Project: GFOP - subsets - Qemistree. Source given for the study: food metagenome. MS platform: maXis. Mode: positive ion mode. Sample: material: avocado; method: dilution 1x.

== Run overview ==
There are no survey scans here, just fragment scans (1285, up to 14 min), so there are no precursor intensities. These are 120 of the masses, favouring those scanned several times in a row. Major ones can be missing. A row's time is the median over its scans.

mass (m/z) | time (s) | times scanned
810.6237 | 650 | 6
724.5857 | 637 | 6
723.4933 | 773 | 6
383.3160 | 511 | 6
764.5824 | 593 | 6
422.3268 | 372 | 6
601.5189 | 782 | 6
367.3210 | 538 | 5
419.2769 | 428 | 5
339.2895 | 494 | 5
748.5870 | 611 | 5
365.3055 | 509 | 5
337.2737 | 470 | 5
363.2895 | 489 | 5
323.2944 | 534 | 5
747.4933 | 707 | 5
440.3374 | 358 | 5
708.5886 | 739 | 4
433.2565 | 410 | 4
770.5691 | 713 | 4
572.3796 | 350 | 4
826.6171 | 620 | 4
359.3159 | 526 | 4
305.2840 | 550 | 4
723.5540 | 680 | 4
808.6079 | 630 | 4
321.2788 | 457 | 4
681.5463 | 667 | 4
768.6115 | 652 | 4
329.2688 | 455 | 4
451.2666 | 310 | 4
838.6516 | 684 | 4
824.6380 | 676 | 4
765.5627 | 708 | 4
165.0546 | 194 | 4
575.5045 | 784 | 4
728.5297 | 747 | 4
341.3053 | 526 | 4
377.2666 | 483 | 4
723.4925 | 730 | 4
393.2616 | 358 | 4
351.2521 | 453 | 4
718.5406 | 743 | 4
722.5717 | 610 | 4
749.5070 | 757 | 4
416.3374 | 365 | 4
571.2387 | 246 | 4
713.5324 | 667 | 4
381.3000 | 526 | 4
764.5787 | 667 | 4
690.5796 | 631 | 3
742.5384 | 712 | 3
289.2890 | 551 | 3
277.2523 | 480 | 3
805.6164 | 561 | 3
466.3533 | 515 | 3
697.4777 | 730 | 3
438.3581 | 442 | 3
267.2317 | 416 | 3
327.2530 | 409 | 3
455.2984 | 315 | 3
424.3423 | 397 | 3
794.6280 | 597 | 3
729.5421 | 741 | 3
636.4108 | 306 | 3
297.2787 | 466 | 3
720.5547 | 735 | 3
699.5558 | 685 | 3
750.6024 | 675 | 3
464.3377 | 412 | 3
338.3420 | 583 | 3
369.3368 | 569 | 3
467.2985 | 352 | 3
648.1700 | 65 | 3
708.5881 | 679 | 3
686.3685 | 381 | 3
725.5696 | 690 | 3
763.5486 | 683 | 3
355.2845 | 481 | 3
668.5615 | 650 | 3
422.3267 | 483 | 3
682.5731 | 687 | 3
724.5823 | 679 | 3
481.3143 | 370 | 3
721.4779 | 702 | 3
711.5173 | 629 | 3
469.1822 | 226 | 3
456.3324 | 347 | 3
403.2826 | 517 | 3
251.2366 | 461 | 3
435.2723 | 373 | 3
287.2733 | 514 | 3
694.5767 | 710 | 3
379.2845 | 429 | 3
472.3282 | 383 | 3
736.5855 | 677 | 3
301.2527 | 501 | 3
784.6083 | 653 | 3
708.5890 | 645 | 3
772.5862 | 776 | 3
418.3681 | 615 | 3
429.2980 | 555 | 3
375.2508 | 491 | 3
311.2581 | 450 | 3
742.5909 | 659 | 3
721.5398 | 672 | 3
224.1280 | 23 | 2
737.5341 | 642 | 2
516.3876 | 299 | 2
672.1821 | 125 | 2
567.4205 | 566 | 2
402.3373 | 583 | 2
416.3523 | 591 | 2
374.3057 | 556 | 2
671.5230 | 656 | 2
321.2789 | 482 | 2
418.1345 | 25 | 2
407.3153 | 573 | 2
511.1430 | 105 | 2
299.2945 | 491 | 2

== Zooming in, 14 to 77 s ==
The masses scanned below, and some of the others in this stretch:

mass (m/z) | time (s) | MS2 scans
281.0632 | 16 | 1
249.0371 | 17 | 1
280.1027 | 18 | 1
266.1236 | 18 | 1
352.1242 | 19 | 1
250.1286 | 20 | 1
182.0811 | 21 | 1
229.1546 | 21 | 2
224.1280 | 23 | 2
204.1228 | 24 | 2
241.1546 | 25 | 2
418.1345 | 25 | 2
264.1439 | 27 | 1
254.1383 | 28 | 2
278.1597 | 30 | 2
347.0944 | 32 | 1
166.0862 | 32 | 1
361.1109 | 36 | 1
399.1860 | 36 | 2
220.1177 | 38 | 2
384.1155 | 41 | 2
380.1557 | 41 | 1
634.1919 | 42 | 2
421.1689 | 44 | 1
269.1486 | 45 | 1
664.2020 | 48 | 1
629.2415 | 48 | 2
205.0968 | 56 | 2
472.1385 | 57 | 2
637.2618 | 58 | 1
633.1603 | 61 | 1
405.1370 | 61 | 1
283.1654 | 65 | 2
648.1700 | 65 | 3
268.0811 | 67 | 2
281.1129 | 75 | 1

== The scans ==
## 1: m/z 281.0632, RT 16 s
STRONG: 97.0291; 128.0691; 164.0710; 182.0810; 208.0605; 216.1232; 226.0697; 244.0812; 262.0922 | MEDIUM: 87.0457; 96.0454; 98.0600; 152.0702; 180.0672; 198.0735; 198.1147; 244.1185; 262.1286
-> Low-mass fragments fit 98.0600 C5H8NO+, 97.0291 C5H5O2+.

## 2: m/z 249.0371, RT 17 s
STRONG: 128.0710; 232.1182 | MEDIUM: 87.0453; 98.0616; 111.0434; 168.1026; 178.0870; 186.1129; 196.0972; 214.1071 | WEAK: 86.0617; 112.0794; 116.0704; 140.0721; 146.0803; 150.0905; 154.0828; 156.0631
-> Low-mass fragments fit 116.0704 C5H10NO2+.

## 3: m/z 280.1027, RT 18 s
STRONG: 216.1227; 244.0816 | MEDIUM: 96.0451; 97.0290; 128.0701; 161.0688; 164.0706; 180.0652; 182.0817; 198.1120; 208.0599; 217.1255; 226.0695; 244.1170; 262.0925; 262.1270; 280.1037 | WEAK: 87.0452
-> Tentative composition C10H18NO8+. Confidence 0.54.
Candidates for C10H17NO8 [M+H]+, with the chance of each: O=C(O)CCCNC(=O)C1OC(O)C(O)C(O)C1O (in silico): 0.07; O=CC(O)C(O)C(O)C(O)C(=O)NCCCC(=O)O (in silico): 0.06; something else: 0.87

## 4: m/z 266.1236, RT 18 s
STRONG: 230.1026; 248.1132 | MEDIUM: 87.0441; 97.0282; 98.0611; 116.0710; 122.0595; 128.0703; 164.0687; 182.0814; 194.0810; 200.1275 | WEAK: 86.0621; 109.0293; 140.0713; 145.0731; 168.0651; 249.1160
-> Peaks explained: 248.1132 C10H18NO6+, 230.1026 C10H16NO5+, 128.0703 C6H10NO2+, 98.0611 C5H8NO+. Ion C10H20NO7+, likely [M+H]+ of C10H19NO7; structure open. Confidence 0.94. Class: Carboxylic acids and derivatives.
Candidates for C10H19NO7 [M+H]+, with the chance of each: 1-[(3-carboxypropyl)amino]-1-deoxy-fructofuranose, O=C(O)CCCNCC1(O)OC(CO)C(O)C1O: 0.30; O=C(O)CCCNCC1(O)OCC(O)C(O)C1O: 0.09; O=C(O)CCCNC1C(O)OC(CO)C(O)C1O: 0.06; O=C(O)CCCNCC(=O)C(O)C(O)C(O)CO: 0.04; O=C(O)CCCNCC1OC(O)(CO)C(O)C1O: 0.03; something else: 0.48

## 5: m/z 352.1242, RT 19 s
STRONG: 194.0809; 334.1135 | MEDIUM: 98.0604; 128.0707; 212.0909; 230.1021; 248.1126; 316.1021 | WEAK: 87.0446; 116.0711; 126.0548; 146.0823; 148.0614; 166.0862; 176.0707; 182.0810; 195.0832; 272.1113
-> Tentative composition C13H22NO10+. Confidence 0.84.

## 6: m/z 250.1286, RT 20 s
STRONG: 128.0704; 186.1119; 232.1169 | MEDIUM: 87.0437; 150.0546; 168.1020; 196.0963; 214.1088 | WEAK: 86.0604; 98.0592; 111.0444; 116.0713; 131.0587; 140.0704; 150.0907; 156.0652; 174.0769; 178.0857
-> Ion C10H20NO6+, likely [M+H]+ of C10H19NO6; structure open. Confidence 0.95.

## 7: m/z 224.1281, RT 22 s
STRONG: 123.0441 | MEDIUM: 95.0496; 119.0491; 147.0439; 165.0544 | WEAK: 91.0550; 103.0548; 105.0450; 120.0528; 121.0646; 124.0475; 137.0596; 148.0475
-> [M]+ of C12H18NO3, probably tyrosine betaine, C[N+](C)(C)C(Cc1ccc(O)cc1)C(=O)O. Confidence 0.72.
Candidates for C12H18NO3 [M]+, with the chance of each: tyrosine betaine, C[N+](C)(C)C(Cc1ccc(O)cc1)C(=O)O: 0.72; something else: 0.28

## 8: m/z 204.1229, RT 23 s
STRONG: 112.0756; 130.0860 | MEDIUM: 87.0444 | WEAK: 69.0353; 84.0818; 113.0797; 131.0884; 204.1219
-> The ion is C9H18NO4+. Confidence 1.00.

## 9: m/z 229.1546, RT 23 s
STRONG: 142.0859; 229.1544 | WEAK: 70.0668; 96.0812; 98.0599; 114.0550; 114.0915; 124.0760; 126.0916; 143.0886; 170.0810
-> Fragments: 142.0859 C7H12NO2+, 114.0550 C5H8NO2+. [M]+ of C11H21N2O3; best candidate, uncertain: Tmap, CC(C(=O)N1CCCC1C(=O)[O-])[N+](C)(C)C. Confidence 0.69.
Candidates, with the chance of each: Tmap, CC(C(=O)N1CCCC1C(=O)[O-])[N+](C)(C)C as [M]+: 0.69; C[N+](C)(C)CCC(=O)N1CCCC1C(=O)O as [M]+ (in silico): 0.03; something else: 0.28

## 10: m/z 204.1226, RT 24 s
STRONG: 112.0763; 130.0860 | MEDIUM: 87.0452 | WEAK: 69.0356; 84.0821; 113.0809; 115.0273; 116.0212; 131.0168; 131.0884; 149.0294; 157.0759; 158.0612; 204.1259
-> Tentative composition C9H18NO4+. A better scan would help confirm this. Confidence 0.74.

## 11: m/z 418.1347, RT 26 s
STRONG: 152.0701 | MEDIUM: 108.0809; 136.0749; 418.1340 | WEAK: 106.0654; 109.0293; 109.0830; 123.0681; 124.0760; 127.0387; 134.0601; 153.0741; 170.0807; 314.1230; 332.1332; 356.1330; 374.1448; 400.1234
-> Likely Cc1ncc(COC2OC(COC(=O)CC(=O)O)C(O)C(O)C2O)c(CO)c1O or a close isomer (C17H23NO11, [M+H]+). Confidence 0.74.

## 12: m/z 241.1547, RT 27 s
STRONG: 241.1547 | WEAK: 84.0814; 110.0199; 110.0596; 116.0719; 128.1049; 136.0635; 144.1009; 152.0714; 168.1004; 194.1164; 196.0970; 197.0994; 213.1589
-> The ion is C12H21N2O3+. A better scan would help confirm this. Confidence 0.96.

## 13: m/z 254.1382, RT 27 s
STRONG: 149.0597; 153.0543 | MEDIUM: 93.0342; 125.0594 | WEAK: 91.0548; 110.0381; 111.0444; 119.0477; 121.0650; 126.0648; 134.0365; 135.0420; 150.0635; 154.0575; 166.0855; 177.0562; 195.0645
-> Fragment formulas: 153.0543 C8H9O3+, 149.0597 C9H9O2+. The ion is C13H20NO4+. Confidence 0.99.

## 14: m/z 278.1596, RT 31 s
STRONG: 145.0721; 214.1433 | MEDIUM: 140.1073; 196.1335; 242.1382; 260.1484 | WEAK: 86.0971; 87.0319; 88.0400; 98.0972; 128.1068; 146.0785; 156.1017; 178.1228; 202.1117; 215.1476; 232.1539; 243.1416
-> Peaks explained: 242.1382 C12H20NO4+, 214.1433 C11H20NO3+, 196.1335 C11H18NO2+, 140.1073 C8H14NO+. Ion C12H24NO6+, likely [M+H]+ of C12H23NO6; structure open. Confidence 0.98.

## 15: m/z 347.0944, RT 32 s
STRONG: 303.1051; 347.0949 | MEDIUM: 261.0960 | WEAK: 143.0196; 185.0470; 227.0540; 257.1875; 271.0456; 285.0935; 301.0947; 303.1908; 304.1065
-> Ion C12H20NaO10+, likely [M+Na]+ of C12H20O10; structure open. Confidence 0.90.

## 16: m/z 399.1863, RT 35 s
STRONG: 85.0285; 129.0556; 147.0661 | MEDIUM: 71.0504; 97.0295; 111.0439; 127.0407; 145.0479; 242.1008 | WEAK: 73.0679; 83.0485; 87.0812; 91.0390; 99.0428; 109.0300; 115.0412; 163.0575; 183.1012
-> Low-mass fragments fit 111.0439 C6H7O2+, 91.0390 C3H7O3+, 85.0285 C4H5O2+.

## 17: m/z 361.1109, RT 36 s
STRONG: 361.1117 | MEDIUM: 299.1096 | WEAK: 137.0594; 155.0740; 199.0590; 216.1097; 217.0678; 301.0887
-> Assigned product ions: 301.0887 C11H18NaO8+, 299.1096 C12H20NaO7+, 217.0678 C7H14NaO6+, 137.0594 C8H9O2+. Tentative composition C13H22NaO10+. Confidence 0.52.
Candidates for C13H22O10 [M+Na]+, with the chance of each: CC(=O)OCC(COC1OC(CO)C(O)C(O)C1O)OC(C)=O: 0.20; something else: 0.80

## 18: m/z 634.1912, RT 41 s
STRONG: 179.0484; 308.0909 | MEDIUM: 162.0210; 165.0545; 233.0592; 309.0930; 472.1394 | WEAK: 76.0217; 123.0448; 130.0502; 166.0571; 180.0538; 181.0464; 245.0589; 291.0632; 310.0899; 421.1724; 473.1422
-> Ion C25H36N3O14S+, likely [M+H]+ of C25H35N3O14S; structure open. Confidence 0.98.

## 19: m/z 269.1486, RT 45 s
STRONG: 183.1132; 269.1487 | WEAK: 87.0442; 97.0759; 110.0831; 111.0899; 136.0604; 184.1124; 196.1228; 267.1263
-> Candidate ion formulas, none certain: C13H21N2O4+ 0.16. Low-mass fragments fit 97.0759 C5H9N2+, 87.0442 C4H7O2+.

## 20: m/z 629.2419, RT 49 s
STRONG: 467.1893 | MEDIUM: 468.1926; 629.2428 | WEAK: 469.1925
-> Ion C27H42NaO15+, likely [M+Na]+ of C27H42O15; structure open. Confidence 0.95.

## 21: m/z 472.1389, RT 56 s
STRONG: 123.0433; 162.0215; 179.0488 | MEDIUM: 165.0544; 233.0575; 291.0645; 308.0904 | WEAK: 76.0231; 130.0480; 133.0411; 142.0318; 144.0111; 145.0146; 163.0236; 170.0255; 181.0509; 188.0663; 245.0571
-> Ion C19H26N3O9S+, likely [M+H]+ of C19H25N3O9S; structure open. Confidence 0.94.

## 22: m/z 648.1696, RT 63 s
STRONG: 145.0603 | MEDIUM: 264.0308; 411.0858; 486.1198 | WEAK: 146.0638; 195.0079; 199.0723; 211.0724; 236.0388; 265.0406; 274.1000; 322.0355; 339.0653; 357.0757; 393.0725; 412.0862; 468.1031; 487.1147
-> Ion C25H34N3O15S+, likely [M+H]+ of C25H33N3O15S; structure open. Confidence 0.89. Class: Carboxylic acids and derivatives.

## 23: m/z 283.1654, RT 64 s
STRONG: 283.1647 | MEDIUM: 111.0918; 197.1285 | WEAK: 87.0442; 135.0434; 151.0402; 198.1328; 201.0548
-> Fragment formulas: 197.1285 C10H17N2O2+, 135.0434 C8H7O2+, 111.0918 C6H11N2+, 87.0442 C4H7O2+. Tentative composition C14H23N2O4+. Confidence 0.54.

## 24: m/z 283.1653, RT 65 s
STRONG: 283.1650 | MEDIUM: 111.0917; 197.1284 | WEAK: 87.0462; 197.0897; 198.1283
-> Assigned product ions: 197.1284 C10H17N2O2+, 111.0917 C6H11N2+. Tentative composition C14H23N2O4+. Confidence 0.54.

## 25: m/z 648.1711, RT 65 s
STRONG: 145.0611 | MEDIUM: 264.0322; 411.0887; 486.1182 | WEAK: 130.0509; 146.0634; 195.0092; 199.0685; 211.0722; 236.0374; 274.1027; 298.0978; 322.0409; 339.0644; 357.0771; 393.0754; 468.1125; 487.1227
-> Ion C25H34N3O15S+, likely [M+H]+ of C25H33N3O15S; structure open. Confidence 0.89.

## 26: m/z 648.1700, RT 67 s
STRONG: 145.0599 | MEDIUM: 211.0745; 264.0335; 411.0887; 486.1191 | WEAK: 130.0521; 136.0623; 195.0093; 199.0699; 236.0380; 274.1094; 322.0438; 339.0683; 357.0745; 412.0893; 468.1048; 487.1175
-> Fragments: 468.1048 C22H18N3O9+, 357.0745 C14H17N2O7S+, 264.0335 C12H10NO4S+, 211.0745 C6H15N2O4S+. Ion C25H34N3O15S+, likely [M+H]+ of C25H33N3O15S; structure open. Confidence 0.89.

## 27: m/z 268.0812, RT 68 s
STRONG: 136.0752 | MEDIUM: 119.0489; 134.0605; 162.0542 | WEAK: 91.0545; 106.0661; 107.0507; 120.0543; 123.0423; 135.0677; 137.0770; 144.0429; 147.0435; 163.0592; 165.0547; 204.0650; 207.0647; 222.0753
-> Ion C12H14NO6+, likely [M+H]+ of C12H13NO6; structure open. Confidence 0.98.
Candidates for C12H13NO6 [M+H]+, with the chance of each: O=C(O)CC(=O)NC(Cc1ccc(O)cc1)C(=O)O (in silico): 0.16; something else: 0.84

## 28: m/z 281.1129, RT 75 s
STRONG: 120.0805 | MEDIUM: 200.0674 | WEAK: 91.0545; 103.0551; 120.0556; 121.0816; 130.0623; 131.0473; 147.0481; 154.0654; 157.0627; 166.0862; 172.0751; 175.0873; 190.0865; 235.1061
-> Fragment formulas: 175.0873 C10H11N2O+, 120.0805 C8H10N+. [M+H]+ of C13H16N2O5: Asp-Phe, NC(CC(=O)O)C(=O)NC(Cc1ccccc1)C(=O)O, or an isomer much like it. Confidence 0.98.

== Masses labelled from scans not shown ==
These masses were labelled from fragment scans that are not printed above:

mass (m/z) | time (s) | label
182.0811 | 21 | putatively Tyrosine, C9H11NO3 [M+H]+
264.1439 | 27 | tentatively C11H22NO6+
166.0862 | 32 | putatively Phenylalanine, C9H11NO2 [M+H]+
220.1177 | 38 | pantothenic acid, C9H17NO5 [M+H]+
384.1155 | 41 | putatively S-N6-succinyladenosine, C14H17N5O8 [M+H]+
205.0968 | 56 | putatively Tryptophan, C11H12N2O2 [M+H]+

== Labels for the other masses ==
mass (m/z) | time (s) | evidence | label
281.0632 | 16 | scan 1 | unknown
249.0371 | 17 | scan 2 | unknown
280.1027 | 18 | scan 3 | tentatively C10H18NO8+
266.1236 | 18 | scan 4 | probably C10H19NO7 [M+H]+
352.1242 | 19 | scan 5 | tentatively C13H22NO10+
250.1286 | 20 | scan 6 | probably C10H19NO6 [M+H]+
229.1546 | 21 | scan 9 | tentatively Tmap, C11H21N2O3 [M]+
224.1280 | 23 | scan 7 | likely tyrosine betaine, C12H18NO3 [M]+
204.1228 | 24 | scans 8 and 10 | C9H18NO4+
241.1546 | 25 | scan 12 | probably C12H21N2O3+
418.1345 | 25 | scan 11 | likely Cc1ncc(COC2OC(COC(=O)CC(=O)O)C(O)C(O)C2O)c(CO)c1O or an isomer, C17H23NO11 [M+H]+
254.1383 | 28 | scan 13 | C13H20NO4+
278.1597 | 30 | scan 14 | probably C12H23NO6 [M+H]+
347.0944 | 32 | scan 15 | probably C12H20O10 [M+Na]+
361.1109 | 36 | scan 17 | tentatively C13H22NaO10+
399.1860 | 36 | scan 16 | unknown
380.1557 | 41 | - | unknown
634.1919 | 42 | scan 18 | probably C25H35N3O14S [M+H]+
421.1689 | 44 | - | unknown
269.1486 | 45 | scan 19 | unknown
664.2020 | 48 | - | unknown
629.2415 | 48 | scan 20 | probably C27H42O15 [M+Na]+
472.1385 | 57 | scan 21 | probably C19H25N3O9S [M+H]+
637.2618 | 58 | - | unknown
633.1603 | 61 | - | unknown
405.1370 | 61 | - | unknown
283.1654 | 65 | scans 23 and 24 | tentatively C14H23N2O4+
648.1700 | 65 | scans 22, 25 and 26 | probably C25H33N3O15S [M+H]+
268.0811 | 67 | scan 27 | probably C12H13NO6 [M+H]+
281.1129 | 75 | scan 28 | Asp-Phe or an isomer, C13H16N2O5 [M+H]+